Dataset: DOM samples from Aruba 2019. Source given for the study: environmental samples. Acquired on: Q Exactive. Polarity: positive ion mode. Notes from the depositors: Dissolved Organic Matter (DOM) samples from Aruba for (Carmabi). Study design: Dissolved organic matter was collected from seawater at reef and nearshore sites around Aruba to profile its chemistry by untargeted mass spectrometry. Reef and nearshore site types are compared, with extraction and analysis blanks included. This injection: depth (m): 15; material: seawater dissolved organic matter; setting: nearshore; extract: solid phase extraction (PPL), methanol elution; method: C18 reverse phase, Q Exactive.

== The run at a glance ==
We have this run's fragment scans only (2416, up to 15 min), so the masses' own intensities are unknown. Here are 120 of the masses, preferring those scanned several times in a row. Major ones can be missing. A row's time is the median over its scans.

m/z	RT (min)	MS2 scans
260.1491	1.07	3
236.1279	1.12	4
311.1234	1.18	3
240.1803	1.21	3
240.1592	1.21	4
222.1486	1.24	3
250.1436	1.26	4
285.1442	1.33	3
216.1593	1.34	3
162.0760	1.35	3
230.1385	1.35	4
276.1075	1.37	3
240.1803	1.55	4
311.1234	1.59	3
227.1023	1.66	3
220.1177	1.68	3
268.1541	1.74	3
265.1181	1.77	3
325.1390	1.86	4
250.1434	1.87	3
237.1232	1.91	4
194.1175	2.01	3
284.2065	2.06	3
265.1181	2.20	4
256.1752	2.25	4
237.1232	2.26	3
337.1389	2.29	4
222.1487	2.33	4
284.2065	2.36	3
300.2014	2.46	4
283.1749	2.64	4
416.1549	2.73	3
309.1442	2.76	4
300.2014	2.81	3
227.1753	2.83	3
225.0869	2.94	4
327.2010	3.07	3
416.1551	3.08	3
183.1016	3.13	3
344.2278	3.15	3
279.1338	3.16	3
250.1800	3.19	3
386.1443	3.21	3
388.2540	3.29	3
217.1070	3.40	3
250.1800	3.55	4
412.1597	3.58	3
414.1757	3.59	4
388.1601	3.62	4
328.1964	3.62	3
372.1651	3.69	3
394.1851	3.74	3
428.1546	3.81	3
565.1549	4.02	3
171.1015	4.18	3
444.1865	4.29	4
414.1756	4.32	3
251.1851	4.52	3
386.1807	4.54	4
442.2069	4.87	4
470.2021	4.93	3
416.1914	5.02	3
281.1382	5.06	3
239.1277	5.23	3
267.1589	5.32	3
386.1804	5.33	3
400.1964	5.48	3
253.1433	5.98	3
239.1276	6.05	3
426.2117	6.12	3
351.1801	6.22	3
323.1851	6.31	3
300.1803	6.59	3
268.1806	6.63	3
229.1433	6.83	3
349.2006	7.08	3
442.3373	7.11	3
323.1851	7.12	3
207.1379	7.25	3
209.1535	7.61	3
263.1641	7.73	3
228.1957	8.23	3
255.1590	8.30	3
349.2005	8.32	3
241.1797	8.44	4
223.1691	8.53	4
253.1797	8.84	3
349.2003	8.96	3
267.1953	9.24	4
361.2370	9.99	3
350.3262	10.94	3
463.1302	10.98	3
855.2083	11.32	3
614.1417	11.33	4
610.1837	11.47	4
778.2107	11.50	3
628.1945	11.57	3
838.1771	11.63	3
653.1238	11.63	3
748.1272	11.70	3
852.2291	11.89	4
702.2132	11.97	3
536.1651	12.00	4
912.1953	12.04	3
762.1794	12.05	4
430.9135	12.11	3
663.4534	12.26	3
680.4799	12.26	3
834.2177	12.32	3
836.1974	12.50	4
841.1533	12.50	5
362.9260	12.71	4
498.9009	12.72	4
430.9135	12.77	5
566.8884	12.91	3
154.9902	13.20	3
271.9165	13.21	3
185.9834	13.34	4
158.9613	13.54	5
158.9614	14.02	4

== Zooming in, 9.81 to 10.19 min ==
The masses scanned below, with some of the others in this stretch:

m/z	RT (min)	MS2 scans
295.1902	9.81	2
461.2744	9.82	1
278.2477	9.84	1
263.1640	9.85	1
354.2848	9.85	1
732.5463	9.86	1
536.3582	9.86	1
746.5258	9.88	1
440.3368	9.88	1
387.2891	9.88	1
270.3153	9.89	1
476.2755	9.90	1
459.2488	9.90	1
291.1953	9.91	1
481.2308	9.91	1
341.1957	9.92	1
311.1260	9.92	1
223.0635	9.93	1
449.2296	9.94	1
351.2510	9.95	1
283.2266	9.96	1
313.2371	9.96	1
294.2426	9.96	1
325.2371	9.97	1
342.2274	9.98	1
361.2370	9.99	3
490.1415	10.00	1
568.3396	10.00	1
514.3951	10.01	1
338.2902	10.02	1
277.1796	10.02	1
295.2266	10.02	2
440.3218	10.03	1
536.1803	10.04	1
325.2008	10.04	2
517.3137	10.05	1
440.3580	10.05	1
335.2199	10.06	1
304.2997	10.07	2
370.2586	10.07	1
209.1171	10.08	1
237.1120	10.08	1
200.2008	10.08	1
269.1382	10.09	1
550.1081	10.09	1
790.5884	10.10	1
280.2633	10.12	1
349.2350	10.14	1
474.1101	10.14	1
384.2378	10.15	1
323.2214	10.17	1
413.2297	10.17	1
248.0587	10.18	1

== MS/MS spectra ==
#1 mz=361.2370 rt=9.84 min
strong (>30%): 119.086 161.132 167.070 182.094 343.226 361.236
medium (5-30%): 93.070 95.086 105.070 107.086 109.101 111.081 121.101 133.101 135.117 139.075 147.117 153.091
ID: Losses from the precursor: H2O to 343.226. Low-mass fragments fit 161.132 C12H17+, 135.117 C10H15+, 133.101 C10H13+, 119.086 C9H11+, 107.086 C8H11+.

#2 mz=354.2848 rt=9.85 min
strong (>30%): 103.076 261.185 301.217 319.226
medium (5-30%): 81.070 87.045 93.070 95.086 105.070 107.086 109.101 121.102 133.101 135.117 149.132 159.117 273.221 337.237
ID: Ion C17H40NO6+, likely [M+NH4]+ of C17H36O6; structure open. This scan alone may not settle the call. (p = 0.83).
Ranked candidates for C17H36O6 [M+NH4]+: CCCCOCCOCCOCOCCOCCOCCCC: 39%; CC(C)COCCOCCOCOCCOCCOCC(C)C: 10%; something else: 51%

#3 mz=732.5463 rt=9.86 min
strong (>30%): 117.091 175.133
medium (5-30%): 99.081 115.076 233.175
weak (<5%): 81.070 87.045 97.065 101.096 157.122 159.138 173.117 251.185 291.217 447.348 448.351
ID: Fragment formulas: 175.133 C9H19O3+, 117.091 C6H13O2+, 115.076 C6H11O2+. Likely PPG (12), CC(O)COC(C)COC(C)COC(C)COC(C)COC(C)COC(C)COC(C)COC(C)COC(C)COC(C)COC(C)CO (C36H74O13, [M+NH4]+). (p = 0.89). Class: Organooxygen compounds.
Ranked candidates for C36H74O13 [M+NH4]+: PPG (12), CC(O)COC(C)COC(C)COC(C)COC(C)COC(C)COC(C)COC(C)COC(C)COC(C)COC(C)COC(C)CO: 89%; something else: 11%

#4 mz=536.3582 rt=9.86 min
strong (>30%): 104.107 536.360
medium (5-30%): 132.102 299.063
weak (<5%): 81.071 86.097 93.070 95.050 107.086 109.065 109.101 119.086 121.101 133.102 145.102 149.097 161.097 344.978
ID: Peaks explained: 132.102 C6H14NO2+, 104.107 C5H14NO+. [M+H]+ of C30H49NO7; probably LDGCC 20:5, CCC=CCC=CCC=CCC=CCC=CCCCC(=O)OCC(O)COC(OCC[N+](C)(C)C)C(=O)[O-] or a near isomer. (p = 0.77).
Ranked candidates for C30H49NO7 [M+H]+: LDGCC 20:5, CCC=CCC=CCC=CCC=CCC=CCCCC(=O)OCC(O)COC(OCC[N+](C)(C)C)C(=O)[O-]: 23%; something else: 77%

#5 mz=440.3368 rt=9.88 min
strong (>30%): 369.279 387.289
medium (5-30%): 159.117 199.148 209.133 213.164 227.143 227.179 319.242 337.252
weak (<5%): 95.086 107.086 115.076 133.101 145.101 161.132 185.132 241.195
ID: Peaks explained: 387.289 C25H39O3+, 369.279 C25H37O2+, 337.252 C24H33O+, 213.164 C16H21+, 209.133 C16H17+, 199.148 C15H19+. [M+NH4]+ of C25H42O5. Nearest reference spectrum Cholic Acid, Methyl Ester, COC(=O)CCC(C)C1CCC2C3C(O)CC4CC(O)CCC4(C)C3CC(O)C12C; the fit is partial, so an isomer is as likely. (Lipids and lipid-like molecules / Steroids and steroid derivatives)

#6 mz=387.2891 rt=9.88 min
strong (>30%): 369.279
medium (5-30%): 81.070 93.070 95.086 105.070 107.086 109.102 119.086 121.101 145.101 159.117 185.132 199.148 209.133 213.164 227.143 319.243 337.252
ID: Appears at about the same time as scan 5, and together they fit one molecule, C25H42O5, as [M+NH4]+ there and [M+H-2H2O]+ here. That would make the ion C25H39O3+.

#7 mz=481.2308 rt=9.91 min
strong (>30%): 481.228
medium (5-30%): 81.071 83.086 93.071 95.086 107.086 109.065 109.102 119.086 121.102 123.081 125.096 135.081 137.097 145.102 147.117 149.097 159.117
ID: Low-mass fragments fit 137.097 C9H13O+, 121.102 C9H13+, 109.102 C8H13+, 109.065 C7H9O+, 107.086 C8H11+.

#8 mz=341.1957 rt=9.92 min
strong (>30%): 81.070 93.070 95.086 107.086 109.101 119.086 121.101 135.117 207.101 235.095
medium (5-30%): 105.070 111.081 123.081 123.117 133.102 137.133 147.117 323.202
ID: Assigned product ions: 207.101 C12H15O3+, 109.101 C8H13+, 95.086 C7H11+, 81.070 C6H9+. Ion formula C18H29O6+; adduct and structure open. (p = 0.94)

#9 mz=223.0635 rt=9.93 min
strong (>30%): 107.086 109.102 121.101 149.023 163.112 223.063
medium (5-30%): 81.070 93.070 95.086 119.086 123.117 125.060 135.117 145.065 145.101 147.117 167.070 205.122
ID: Low-mass fragments fit 119.086 C9H11+, 107.086 C8H11+, 95.086 C7H11+, 93.070 C7H9+, 81.070 C6H9+.

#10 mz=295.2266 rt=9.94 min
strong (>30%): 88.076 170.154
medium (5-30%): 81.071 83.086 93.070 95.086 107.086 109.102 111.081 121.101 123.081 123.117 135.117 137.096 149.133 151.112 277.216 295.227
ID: Losses from the precursor: H2O to 277.216. Ion formula C18H31O3+; adduct and structure open. Some main peaks are unassigned, so the spectrum may be mixed.

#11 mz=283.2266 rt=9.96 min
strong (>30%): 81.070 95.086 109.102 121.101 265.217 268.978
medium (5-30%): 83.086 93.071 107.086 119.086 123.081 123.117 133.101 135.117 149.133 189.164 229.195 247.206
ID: Fragments: 265.217 C17H29O2+, 109.102 C8H13+, 95.086 C7H11+, 81.070 C6H9+. Ion formula C17H31O3+; adduct and structure open. (p = 0.99)

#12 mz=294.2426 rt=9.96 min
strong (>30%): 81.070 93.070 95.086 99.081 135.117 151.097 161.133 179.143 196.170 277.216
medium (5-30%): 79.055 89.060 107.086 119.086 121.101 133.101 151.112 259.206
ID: Losses from the precursor: NH3 to 277.216, H2O + NH3 to 259.206. Peaks explained: 196.170 C12H22NO+, 179.143 C12H19O+, 161.133 C12H17+, 99.081 C6H11O+. Tentatively the lipid FA 18:3;O amide (C18H31NO2, [M+H]+). (p = 0.50)

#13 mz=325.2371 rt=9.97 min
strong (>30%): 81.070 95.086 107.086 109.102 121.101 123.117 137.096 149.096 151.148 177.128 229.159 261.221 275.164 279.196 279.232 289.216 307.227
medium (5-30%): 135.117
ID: Fragments: 289.216 C19H29O2+, 279.196 C17H27O3+. Ion formula C19H33O4+; adduct and structure open. (p = 1.00)

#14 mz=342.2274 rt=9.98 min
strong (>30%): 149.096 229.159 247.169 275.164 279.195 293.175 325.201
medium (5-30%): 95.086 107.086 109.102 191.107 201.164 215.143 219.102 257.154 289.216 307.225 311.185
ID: Assigned ions: 293.175 C17H25O4+, 279.195 C17H27O3+, 275.164 C17H23O3+, 229.159 C16H21O+. Ion formula C18H32NO5+; adduct and structure open. (p = 1.00)

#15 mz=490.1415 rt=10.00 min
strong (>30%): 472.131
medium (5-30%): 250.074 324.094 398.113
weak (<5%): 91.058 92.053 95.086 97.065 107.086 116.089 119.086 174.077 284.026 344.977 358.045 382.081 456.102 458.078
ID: Fragment formulas: 472.131 C19H19FN9O3S+, 324.094 C13H15FN5O2S+. Formula only (level 4): ion C19H21FN9O4S+; adduct uncertain.

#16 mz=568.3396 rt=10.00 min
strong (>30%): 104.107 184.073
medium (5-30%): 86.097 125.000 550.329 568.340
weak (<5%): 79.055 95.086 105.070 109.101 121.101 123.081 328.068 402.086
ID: Fragment formulas: 184.073 C5H15NO4P+, 125.000 C2H6O4P+, 104.107 C5H14NO+, 86.097 C5H12N+. Fragments are those of a lysophosphatidylcholine. Mass fits LPC 22:6, C30H50NO7P, as [M+H]+. Double-bond position and branching are not determined.

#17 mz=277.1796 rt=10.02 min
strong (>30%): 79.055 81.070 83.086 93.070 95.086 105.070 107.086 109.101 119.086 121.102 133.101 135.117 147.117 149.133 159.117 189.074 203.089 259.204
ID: Fragments: 121.102 C9H13+, 109.101 C8H13+, 107.086 C8H11+, 95.086 C7H11+, 93.070 C7H9+, 81.070 C6H9+. Ion formula C17H25O3+; adduct and structure open. (p = 1.00)

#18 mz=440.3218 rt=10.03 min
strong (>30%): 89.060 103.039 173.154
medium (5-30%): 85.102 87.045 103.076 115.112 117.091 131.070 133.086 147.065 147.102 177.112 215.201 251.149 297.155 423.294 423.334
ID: Fragment formulas: 173.154 C10H21O2+, 103.039 C4H7O3+, 89.060 C4H9O2+. Ion C21H46NO8+, likely [M+NH4]+ of C21H42O8; structure open. (p = 0.95). Class: Carboxylic acids and derivatives.
Ranked candidates for C21H42O8 [M+NH4]+: CCCCCCCCCOCCOCCOCCOCCOCCOCC(=O)O: 43%; something else: 57%

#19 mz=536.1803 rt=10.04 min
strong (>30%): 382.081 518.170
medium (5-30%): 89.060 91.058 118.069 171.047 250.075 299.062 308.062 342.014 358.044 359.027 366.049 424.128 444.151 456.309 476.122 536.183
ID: Assigned product ions: 518.170 C22H23F3N9OS+, 476.122 C19H17F3N9OS+, 250.075 C10H9FN5O2+. Best formula C22H24F3N9O2S as [M+H]+; not identified further.

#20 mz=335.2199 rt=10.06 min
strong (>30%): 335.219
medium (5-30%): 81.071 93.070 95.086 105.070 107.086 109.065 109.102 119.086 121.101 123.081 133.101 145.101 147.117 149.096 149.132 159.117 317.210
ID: Losses from the precursor: H2O to 317.210. Low-mass fragments fit 123.081 C8H11O+, 121.101 C9H13+, 109.102 C8H13+, 95.086 C7H11+, 93.070 C7H9+. Ranked ion formulas (unconfirmed): C18H32NaO4+ 0.12.

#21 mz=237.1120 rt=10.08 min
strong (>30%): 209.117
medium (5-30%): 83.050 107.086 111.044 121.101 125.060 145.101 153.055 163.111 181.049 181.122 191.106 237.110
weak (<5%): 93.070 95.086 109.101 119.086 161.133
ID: Assigned ions: 209.117 C12H17O3+, 153.055 C8H9O3+, 111.044 C6H7O2+. Ion formula C13H17O4+; adduct and structure open. (p = 0.99)

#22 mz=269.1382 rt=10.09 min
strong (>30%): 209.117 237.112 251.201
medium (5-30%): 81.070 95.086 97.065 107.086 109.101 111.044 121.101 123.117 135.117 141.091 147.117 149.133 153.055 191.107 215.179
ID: Assigned product ions: 237.112 C13H17O4+, 209.117 C12H17O3+, 147.117 C11H15+, 109.101 C8H13+, 95.086 C7H11+, 81.070 C6H9+. Ion C14H21O5+, likely [M+H]+ of C14H20O5; structure open. (p = 0.96)

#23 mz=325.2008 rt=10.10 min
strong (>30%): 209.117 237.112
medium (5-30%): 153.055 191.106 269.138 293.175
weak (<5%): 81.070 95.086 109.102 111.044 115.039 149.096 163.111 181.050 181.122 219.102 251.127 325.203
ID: Losses from the precursor: C4H8 to 269.138. Peaks explained: 237.112 C13H17O4+, 209.117 C12H17O3+. Tentative composition C18H29O5+. (p = 0.84)

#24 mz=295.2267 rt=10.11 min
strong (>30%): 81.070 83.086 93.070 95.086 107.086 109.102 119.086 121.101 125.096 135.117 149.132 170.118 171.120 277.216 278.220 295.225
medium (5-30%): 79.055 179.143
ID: Losses from the precursor: H2O to 277.216. Low-mass fragments fit 149.132 C11H17+, 109.102 C8H13+, 107.086 C8H11+, 95.086 C7H11+, 81.070 C6H9+.

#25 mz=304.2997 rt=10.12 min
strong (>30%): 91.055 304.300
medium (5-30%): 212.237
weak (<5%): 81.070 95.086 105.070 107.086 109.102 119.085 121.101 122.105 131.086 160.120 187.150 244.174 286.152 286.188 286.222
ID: Assigned product ions: 212.237 C14H30N+, 91.055 C7H7+. Ion formula C21H38N+; adduct and structure open. (p = 1.00) Class: Benzene and substituted derivatives.

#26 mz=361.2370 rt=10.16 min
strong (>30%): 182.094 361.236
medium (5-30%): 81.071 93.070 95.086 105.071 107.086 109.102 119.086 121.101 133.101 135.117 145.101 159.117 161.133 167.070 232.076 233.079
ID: Assigned product ions: 167.070 C9H11O3+, 107.086 C8H11+, 95.086 C7H11+. Ion formula C22H33O4+; adduct and structure open. (p = 0.99)

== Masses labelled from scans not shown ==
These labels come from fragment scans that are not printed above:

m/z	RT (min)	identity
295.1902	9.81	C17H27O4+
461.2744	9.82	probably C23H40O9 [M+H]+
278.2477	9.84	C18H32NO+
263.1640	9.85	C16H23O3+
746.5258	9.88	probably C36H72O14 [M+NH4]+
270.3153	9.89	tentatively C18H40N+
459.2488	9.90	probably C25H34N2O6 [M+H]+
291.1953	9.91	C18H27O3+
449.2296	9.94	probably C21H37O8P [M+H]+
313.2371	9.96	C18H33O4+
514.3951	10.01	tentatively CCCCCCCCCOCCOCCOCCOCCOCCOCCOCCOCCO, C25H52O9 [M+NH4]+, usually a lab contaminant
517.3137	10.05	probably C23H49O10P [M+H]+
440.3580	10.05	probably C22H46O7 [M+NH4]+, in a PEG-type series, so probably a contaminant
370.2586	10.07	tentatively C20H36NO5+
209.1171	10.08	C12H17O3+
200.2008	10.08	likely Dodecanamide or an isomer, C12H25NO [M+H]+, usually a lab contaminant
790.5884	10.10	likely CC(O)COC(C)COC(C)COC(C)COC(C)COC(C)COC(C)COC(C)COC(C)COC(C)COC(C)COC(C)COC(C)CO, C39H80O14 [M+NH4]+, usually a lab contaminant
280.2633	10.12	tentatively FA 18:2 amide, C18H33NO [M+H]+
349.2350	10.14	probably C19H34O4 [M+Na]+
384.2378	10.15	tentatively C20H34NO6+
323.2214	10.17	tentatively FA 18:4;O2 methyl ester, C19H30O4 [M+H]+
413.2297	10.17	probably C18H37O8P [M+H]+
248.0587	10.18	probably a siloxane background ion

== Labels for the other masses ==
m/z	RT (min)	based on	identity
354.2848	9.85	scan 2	probably C17H36O6 [M+NH4]+
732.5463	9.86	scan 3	likely PPG (12), C36H74O13 [M+NH4]+, usually a lab contaminant
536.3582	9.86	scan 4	likely LDGCC 20:5 or an isomer, C30H49NO7 [M+H]+
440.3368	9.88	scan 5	tentatively Cholic Acid, Methyl Ester or an isomer, C25H42O5 [M+NH4]+
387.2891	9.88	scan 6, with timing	probably [M+H-2H2O]+ of the molecule that gives 440.3368 (tentatively Cholic Acid, Methyl Ester or an isomer)
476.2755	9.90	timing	probably [M+NH4]+ of the molecule that gives 459.2488 (C25H34N2O6)
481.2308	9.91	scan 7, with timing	probably [M+Na]+ of the molecule that gives 459.2488 (C25H34N2O6)
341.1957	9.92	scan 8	C18H29O6+
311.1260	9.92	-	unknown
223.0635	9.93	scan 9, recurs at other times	unknown (perhaps background, or a peak's tail)
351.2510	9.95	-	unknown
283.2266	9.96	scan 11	C17H31O3+
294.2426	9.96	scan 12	tentatively FA 18:3;O amide, C18H31NO2 [M+H]+
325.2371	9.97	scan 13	C19H33O4+
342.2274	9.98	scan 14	C18H32NO5+
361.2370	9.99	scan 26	C22H33O4+
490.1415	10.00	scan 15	C19H21FN9O4S+
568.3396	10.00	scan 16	LPC 22:6, C30H50NO7P [M+H]+
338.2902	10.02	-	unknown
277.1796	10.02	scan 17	C17H25O3+
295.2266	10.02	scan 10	probably C18H31O3+ (the spectrum may be mixed)
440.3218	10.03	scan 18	probably C21H42O8 [M+NH4]+
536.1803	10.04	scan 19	probably C22H24F3N9O2S [M+H]+
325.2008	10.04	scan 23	tentatively C18H29O5+
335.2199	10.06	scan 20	unknown
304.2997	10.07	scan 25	C21H38N+
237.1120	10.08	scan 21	C13H17O4+
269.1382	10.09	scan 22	probably C14H20O5 [M+H]+
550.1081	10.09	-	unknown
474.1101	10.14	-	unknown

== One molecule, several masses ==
- At 9.88 min, 2 masses probably come from one molecule, tentatively Cholic Acid, Methyl Ester or an isomer (C25H42O5): 440.3368 [M+NH4]+ and 387.2891 [M+H-2H2O]+.
- At 9.90 min, 3 masses probably come from one molecule, C25H34N2O6: 459.2488 [M+H]+, 481.2308 [M+Na]+ and 476.2755 [M+NH4]+.